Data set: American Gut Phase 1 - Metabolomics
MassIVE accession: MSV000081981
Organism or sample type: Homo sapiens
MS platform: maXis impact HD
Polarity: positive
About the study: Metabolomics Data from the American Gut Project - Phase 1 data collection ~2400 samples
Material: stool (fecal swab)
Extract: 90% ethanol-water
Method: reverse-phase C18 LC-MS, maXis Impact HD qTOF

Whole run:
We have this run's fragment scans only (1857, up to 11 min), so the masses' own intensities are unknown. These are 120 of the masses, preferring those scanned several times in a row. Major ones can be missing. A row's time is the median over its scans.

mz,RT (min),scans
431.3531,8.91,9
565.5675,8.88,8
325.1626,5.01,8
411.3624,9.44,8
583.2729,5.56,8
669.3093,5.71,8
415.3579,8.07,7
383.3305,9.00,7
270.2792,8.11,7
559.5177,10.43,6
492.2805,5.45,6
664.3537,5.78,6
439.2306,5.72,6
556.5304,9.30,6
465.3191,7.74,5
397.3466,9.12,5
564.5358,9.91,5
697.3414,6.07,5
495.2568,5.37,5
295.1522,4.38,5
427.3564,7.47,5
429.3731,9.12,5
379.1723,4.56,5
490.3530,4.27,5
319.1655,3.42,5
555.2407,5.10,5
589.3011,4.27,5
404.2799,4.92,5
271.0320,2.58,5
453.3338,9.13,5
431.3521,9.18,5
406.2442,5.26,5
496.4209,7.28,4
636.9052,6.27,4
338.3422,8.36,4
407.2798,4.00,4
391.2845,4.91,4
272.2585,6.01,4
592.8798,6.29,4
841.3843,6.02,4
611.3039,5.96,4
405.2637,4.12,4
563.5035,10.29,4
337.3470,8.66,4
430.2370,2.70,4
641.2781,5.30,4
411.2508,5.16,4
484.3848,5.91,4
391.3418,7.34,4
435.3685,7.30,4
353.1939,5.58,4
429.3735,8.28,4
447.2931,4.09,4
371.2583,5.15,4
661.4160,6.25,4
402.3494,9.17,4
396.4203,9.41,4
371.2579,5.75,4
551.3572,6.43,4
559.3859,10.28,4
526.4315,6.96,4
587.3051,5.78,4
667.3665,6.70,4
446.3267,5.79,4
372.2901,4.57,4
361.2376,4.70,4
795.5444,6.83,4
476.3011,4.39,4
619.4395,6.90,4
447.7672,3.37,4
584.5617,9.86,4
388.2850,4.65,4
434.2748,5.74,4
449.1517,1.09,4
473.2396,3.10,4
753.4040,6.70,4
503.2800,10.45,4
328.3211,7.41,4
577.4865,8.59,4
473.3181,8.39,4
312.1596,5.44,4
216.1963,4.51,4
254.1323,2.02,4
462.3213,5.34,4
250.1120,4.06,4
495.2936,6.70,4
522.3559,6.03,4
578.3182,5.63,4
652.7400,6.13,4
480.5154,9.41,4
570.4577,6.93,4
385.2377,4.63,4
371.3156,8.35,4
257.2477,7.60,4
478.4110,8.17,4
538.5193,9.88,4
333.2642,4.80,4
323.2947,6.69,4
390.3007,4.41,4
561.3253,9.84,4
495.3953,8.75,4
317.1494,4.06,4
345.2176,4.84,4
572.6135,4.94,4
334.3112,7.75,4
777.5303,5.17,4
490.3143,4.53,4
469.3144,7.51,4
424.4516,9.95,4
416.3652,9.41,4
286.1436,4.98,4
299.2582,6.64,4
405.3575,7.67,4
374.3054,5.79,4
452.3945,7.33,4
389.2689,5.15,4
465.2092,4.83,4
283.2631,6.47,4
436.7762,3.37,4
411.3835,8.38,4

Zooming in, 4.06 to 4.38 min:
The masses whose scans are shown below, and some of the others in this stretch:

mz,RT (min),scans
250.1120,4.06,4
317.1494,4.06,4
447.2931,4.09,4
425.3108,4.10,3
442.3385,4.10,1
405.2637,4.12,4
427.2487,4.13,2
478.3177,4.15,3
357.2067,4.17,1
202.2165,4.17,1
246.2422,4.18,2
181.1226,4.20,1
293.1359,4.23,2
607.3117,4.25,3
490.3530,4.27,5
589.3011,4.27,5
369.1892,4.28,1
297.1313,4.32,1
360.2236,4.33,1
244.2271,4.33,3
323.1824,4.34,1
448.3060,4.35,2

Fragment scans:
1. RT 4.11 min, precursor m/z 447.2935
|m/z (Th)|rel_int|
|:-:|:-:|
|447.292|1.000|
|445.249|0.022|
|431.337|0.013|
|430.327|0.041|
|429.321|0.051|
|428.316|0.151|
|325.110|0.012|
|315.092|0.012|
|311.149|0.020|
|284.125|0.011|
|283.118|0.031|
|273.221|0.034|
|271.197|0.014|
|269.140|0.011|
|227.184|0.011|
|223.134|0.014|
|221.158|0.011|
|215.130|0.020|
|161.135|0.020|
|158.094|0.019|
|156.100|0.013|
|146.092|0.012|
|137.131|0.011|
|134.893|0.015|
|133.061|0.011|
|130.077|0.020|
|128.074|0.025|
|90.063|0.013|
Ion formula probably C21H44NaO8+. This ion alone may not settle the call.

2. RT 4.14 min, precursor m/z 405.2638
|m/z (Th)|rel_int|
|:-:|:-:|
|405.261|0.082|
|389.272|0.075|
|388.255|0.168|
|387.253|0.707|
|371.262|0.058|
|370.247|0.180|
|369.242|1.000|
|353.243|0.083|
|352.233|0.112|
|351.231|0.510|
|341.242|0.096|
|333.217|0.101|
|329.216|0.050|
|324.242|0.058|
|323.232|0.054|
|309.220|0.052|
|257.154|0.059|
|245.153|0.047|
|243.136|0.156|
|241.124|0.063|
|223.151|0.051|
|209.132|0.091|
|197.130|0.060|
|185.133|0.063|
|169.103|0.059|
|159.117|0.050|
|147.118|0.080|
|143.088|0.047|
Likely formula C24H36O5 ([M+H]+, ion C24H37O5+). A better scan would help confirm this. Estimated probability 0.75.
Structure candidates for C24H36O5 [M+H]+, most likely first:
  2beta,3beta-Dihydroxy-6-oxo-5alpha-chol-7-en-24-oic acid, CC(CCC(=O)O)C1CCC2C3=CC(=O)C4CC(O)C(O)CC4(C)C3CCC21C, p=0.13
  3alpha,12alpha-Dihydroxy-6-oxo-5beta-chol-7-en-24-oic Acid, CC(CCC(=O)O)C1CCC2C3=CC(=O)C4CC(O)CCC4(C)C3CC(O)C21C, p=0.08
  3alpha-Hydroxy-1,7-dioxo-5beta-cholan-24-oic Acid, CC(CCC(=O)O)C1CCC2C3C(=O)CC4CC(O)CC(=O)C4(C)C3CCC12C, p=0.05
  7beta-hydroxy-3,12-dioxo-5beta-cholan-24-oate, CC(CCC(=O)O)C1CCC2C3C(O)CC4CC(=O)CCC4(C)C3CC(=O)C12C, p=0.04
  not listed, p=0.70
Fragment ions:
  405.261 = C24H37O5+ (precursor)
  387.253 = C24H35O4+
  369.242 = C24H33O3+
  351.231 = C24H31O2+
  309.220 = C22H29O+
  257.154 = C17H21O2+
  245.153 = C16H21O2+
  243.136 = C16H19O2+
  209.132 = C16H17+
  159.117 = C12H15+

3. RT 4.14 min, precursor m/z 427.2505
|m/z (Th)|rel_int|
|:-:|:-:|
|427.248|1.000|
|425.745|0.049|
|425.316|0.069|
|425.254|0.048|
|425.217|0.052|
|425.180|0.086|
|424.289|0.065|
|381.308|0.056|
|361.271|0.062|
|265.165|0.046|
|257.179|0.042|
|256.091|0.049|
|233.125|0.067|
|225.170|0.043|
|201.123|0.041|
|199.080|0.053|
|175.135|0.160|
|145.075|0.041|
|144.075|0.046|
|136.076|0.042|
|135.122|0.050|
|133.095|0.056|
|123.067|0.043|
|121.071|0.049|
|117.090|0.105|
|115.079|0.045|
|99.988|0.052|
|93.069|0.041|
Elutes with scan 2, and together they fit one molecule, C24H36O5, as [M+H]+ there and [M+Na]+ here. Without that clue: Ion formula probably C26H35O5+. A better scan would help confirm this.

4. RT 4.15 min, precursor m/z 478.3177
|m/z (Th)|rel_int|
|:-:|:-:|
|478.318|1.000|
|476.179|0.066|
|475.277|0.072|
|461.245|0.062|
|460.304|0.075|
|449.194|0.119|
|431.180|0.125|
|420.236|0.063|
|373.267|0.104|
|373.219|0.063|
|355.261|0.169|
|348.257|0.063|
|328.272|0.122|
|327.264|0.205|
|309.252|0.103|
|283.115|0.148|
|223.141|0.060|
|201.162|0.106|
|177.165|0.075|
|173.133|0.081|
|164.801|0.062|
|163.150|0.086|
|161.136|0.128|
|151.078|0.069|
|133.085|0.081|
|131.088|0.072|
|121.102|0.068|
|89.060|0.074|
Ion formula probably C27H44NO6+. A better scan would help confirm this.

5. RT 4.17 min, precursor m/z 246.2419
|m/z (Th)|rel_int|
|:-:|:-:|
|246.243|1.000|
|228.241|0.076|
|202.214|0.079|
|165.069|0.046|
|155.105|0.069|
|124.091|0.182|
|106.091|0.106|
Ion formula probably C14H32NO2+. A better scan would help confirm this.

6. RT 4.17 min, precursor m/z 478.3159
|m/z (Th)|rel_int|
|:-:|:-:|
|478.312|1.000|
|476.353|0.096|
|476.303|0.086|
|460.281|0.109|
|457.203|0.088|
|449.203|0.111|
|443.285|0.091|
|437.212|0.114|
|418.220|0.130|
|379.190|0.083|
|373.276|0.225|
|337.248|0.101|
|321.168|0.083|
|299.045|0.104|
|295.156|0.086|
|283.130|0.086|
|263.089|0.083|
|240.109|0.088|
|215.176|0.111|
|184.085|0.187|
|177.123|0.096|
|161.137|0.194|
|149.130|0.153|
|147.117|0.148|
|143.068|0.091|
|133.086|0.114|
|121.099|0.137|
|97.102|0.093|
Ion formula probably C27H44NO6+. A better scan would help confirm this.

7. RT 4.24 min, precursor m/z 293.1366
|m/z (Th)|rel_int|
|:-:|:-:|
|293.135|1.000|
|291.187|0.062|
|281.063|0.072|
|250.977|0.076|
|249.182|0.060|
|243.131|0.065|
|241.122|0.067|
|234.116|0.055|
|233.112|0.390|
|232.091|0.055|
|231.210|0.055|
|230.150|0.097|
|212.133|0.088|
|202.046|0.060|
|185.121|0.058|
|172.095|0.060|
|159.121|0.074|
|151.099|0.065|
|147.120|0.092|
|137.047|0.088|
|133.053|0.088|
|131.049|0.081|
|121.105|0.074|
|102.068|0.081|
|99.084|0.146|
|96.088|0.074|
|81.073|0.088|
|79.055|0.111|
Ion formula probably C14H22NaO5+. A better scan would help confirm this.

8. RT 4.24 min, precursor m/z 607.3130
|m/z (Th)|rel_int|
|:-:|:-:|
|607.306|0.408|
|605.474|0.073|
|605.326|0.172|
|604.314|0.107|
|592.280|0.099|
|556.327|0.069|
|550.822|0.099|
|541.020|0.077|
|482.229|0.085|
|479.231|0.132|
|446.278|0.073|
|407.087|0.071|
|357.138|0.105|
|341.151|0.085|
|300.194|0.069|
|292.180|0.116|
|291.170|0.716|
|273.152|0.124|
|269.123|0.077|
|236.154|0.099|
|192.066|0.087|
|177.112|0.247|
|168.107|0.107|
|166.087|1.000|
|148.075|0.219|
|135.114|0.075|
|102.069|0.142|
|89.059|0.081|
Ion formula probably C33H43N4O7+. A better scan would help confirm this. Estimated probability 0.80.
Fragment ions:
  607.306 = C33H43N4O7+ (precursor)
  446.278 = C28H36N3O2+
  407.087 = C21H15N2O7+
  357.138 = C14H21N4O7+
  292.180 = C19H22N3+
  291.170 = C16H23N2O3+
  273.152 = C20H19N+•
  269.123 = C11H17N4O4+
  148.075 = C9H10NO+

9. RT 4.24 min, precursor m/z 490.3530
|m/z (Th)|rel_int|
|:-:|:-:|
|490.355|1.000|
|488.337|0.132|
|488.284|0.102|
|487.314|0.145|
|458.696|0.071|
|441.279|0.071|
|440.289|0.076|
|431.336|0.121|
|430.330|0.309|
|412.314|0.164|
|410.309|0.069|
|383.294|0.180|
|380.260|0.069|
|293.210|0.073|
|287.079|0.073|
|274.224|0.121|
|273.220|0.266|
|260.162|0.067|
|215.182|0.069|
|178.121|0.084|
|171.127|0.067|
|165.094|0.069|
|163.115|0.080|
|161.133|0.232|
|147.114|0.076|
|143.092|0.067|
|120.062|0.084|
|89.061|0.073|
Ion formula probably C29H48NO5+.

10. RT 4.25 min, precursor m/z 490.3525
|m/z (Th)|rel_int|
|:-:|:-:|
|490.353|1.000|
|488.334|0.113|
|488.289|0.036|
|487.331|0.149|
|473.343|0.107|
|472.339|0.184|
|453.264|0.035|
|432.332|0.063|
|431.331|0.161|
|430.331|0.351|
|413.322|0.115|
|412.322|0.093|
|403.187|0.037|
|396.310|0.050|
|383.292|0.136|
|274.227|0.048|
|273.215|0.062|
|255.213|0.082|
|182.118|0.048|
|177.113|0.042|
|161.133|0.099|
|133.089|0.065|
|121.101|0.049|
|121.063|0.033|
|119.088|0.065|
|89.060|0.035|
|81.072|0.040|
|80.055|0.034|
Ion formula C29H48NO5+; adduct and structure open.

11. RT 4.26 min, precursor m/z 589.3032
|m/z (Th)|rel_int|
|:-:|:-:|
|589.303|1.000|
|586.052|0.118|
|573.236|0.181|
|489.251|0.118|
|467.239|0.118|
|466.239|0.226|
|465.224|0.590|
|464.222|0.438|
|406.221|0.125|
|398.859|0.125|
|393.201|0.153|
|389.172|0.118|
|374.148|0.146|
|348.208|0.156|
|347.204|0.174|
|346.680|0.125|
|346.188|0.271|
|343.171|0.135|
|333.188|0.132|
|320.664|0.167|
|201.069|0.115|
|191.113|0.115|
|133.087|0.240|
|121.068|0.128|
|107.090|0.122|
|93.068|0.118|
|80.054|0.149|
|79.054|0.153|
Likely formula C33H40N4O6 ([M+H]+, ion C33H41N4O6+). Estimated probability 0.75. Likely class: Tetrapyrroles and derivatives.
Structure candidates for C33H40N4O6 [M+H]+, most likely first:
  C=CC1=C(C)C(CC2=NC(=Cc3[nH]c(CC4NC(=O)C(C)=C4CC)c(C)c3CCC(=O)O)C(CCC(=O)O)=C2C)NC1=O, p=0.38
  not listed, p=0.62
Fragment ions:
  589.303 = C33H41N4O6+ (precursor)
  489.251 = C28H33N4O4+
  467.239 = C28H35O6+
  466.239 = C31H32NO3+
  465.224 = C28H33O6+
  464.222 = C31H30NO3+
  406.221 = C22H32NO6+
  393.201 = C20H29N2O6+
  374.148 = C22H20N3O3+
  346.188 = C19H26N2O4+•
  343.171 = C15H25N3O6+•
  201.069 = C16H9+
  191.113 = C6H15N4O3+
  79.054 = C6H7+

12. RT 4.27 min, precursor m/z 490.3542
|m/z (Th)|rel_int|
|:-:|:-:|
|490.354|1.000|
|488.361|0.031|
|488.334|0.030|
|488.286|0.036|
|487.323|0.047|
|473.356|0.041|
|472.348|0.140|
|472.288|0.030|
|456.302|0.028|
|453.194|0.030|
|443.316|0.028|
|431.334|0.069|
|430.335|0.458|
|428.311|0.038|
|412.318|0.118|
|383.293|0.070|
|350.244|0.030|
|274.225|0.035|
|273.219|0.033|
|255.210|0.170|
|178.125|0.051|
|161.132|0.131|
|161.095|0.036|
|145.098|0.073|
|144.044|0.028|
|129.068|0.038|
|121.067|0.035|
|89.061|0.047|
Ion formula probably C29H48NO5+.

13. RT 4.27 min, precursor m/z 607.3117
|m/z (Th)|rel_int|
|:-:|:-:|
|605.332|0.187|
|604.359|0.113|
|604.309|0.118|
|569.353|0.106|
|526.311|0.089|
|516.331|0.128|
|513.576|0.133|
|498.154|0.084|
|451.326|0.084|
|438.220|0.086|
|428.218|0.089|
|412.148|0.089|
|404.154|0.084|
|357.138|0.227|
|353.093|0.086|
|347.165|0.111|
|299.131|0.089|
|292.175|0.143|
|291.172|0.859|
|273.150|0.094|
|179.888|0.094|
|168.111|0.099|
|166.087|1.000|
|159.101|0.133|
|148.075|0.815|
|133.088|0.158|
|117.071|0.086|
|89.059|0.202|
Ion formula probably C33H43N4O7+. A better scan would help confirm this. Estimated probability 0.79.
Fragment ions:
  428.218 = C23H30N3O5+
  412.148 = C21H22N3O6+
  357.138 = C14H21N4O7+
  347.165 = C23H23O3+
  291.172 = C19H21N3+•
  159.101 = C8H15O3+
  148.075 = C9H10NO+

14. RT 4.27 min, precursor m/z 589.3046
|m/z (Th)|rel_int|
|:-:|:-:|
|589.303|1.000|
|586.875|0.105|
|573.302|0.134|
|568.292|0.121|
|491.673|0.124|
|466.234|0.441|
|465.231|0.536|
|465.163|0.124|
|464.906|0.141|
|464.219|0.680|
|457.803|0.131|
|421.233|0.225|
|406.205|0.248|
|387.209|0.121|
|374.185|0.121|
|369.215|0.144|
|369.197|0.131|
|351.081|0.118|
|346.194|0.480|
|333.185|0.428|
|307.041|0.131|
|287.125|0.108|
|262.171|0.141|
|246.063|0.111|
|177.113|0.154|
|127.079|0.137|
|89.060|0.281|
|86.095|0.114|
Likely formula C33H40N4O6 ([M+H]+, ion C33H41N4O6+). A better scan would help confirm this. Estimated probability 0.73.
Structure candidates for C33H40N4O6 [M+H]+, most likely first:
  C=CC1=C(C)C(CC2=NC(=Cc3[nH]c(CC4NC(=O)C(C)=C4CC)c(C)c3CCC(=O)O)C(CCC(=O)O)=C2C)NC1=O, p=0.10
  not listed, p=0.90
Fragment ions:
  589.303 = C33H41N4O6+ (precursor)
  465.231 = C31H31NO3+•
  421.233 = C22H33N2O6+
  406.205 = C28H26N2O+•
  387.209 = C30H27+
  374.185 = C23H24N3O2+
  369.197 = C25H25N2O+
  346.194 = C24H26O2+•
  333.185 = C23H25O2+
  287.125 = C12H19N2O6+
  262.171 = C20H22+•
  246.063 = C12H10N2O4+•
  86.095 = C5H12N+

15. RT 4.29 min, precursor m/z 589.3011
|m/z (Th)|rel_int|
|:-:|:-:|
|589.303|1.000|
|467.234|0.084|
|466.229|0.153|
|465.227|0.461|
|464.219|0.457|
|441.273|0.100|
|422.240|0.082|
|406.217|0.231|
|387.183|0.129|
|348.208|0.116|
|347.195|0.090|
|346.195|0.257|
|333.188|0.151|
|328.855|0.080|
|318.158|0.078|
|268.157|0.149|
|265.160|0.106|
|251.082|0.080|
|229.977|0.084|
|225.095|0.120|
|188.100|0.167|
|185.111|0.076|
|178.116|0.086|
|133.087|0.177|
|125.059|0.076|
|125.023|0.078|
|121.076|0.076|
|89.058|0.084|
Likely formula C33H40N4O6 ([M+H]+, ion C33H41N4O6+). Estimated probability 0.70. Likely class: Tetrapyrroles and derivatives. A better scan would help confirm this.
Fragment ions:
  589.303 = C33H41N4O6+ (precursor)
  467.234 = C30H31N2O3+
  465.227 = C28H33O6+
  441.273 = C26H37N2O4+
  422.240 = C22H34N2O6+•
  406.217 = C29H28NO+
  347.195 = C19H27N2O4+
  346.195 = C15H28N3O6+
  318.158 = C20H20N3O+
  268.157 = C17H20N2O+•
  251.082 = C15H11N2O2+
  125.059 = C7H9O2+
  125.023 = C6H5O3+
  121.076 = C7H9N2+

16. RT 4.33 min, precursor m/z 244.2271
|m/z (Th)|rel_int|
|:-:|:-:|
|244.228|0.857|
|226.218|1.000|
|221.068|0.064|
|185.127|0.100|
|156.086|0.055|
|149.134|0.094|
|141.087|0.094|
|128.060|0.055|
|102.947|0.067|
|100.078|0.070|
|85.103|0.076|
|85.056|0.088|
Ion formula probably C14H30NO2+.

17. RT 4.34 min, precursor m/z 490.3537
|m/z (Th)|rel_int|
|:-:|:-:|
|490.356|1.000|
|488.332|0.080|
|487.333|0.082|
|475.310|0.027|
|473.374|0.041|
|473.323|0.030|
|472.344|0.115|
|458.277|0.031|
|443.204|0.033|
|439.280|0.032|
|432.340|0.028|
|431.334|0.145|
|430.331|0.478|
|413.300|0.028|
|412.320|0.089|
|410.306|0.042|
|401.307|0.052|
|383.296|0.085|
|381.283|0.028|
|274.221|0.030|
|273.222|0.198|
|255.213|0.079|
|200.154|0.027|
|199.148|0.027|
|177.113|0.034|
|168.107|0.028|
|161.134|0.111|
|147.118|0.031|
Precursor loses H2O to 472.344, C2H4O2 to 430.331.

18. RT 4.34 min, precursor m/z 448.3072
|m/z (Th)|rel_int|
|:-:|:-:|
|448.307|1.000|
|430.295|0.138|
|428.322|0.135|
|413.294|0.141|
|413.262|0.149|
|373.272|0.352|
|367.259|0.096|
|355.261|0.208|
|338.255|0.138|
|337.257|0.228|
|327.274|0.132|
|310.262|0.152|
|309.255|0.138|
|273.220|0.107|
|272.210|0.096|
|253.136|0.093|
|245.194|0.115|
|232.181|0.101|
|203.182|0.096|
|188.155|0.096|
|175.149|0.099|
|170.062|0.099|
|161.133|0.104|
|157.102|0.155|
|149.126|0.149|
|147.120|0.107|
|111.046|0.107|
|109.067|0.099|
Ion formula probably C26H42NO5+.

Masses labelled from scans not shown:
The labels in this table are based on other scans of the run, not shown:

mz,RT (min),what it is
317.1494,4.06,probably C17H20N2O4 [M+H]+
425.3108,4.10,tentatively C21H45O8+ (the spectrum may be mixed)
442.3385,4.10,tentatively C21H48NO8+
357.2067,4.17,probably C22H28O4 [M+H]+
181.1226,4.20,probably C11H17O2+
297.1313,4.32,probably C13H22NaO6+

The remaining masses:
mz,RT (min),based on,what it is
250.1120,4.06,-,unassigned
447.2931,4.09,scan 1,tentatively C21H44NaO8+
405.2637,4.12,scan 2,probably C24H36O5 [M+H]+
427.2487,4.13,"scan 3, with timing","tentatively C26H35O5+, though it may just be [M+Na]+ of the molecule that gives 405.2637 (C24H36O5)"
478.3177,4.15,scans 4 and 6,tentatively C27H44NO6+
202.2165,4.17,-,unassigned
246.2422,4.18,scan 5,tentatively C14H32NO2+
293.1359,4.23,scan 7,tentatively C14H22NaO5+
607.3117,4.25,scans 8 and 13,tentatively C33H43N4O7+
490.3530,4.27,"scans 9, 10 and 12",tentatively C29H48NO5+
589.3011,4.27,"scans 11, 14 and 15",probably C33H40N4O6 [M+H]+
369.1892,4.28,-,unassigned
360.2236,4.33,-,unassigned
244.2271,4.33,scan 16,tentatively C14H30NO2+
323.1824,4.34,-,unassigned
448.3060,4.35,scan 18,tentatively C26H42NO5+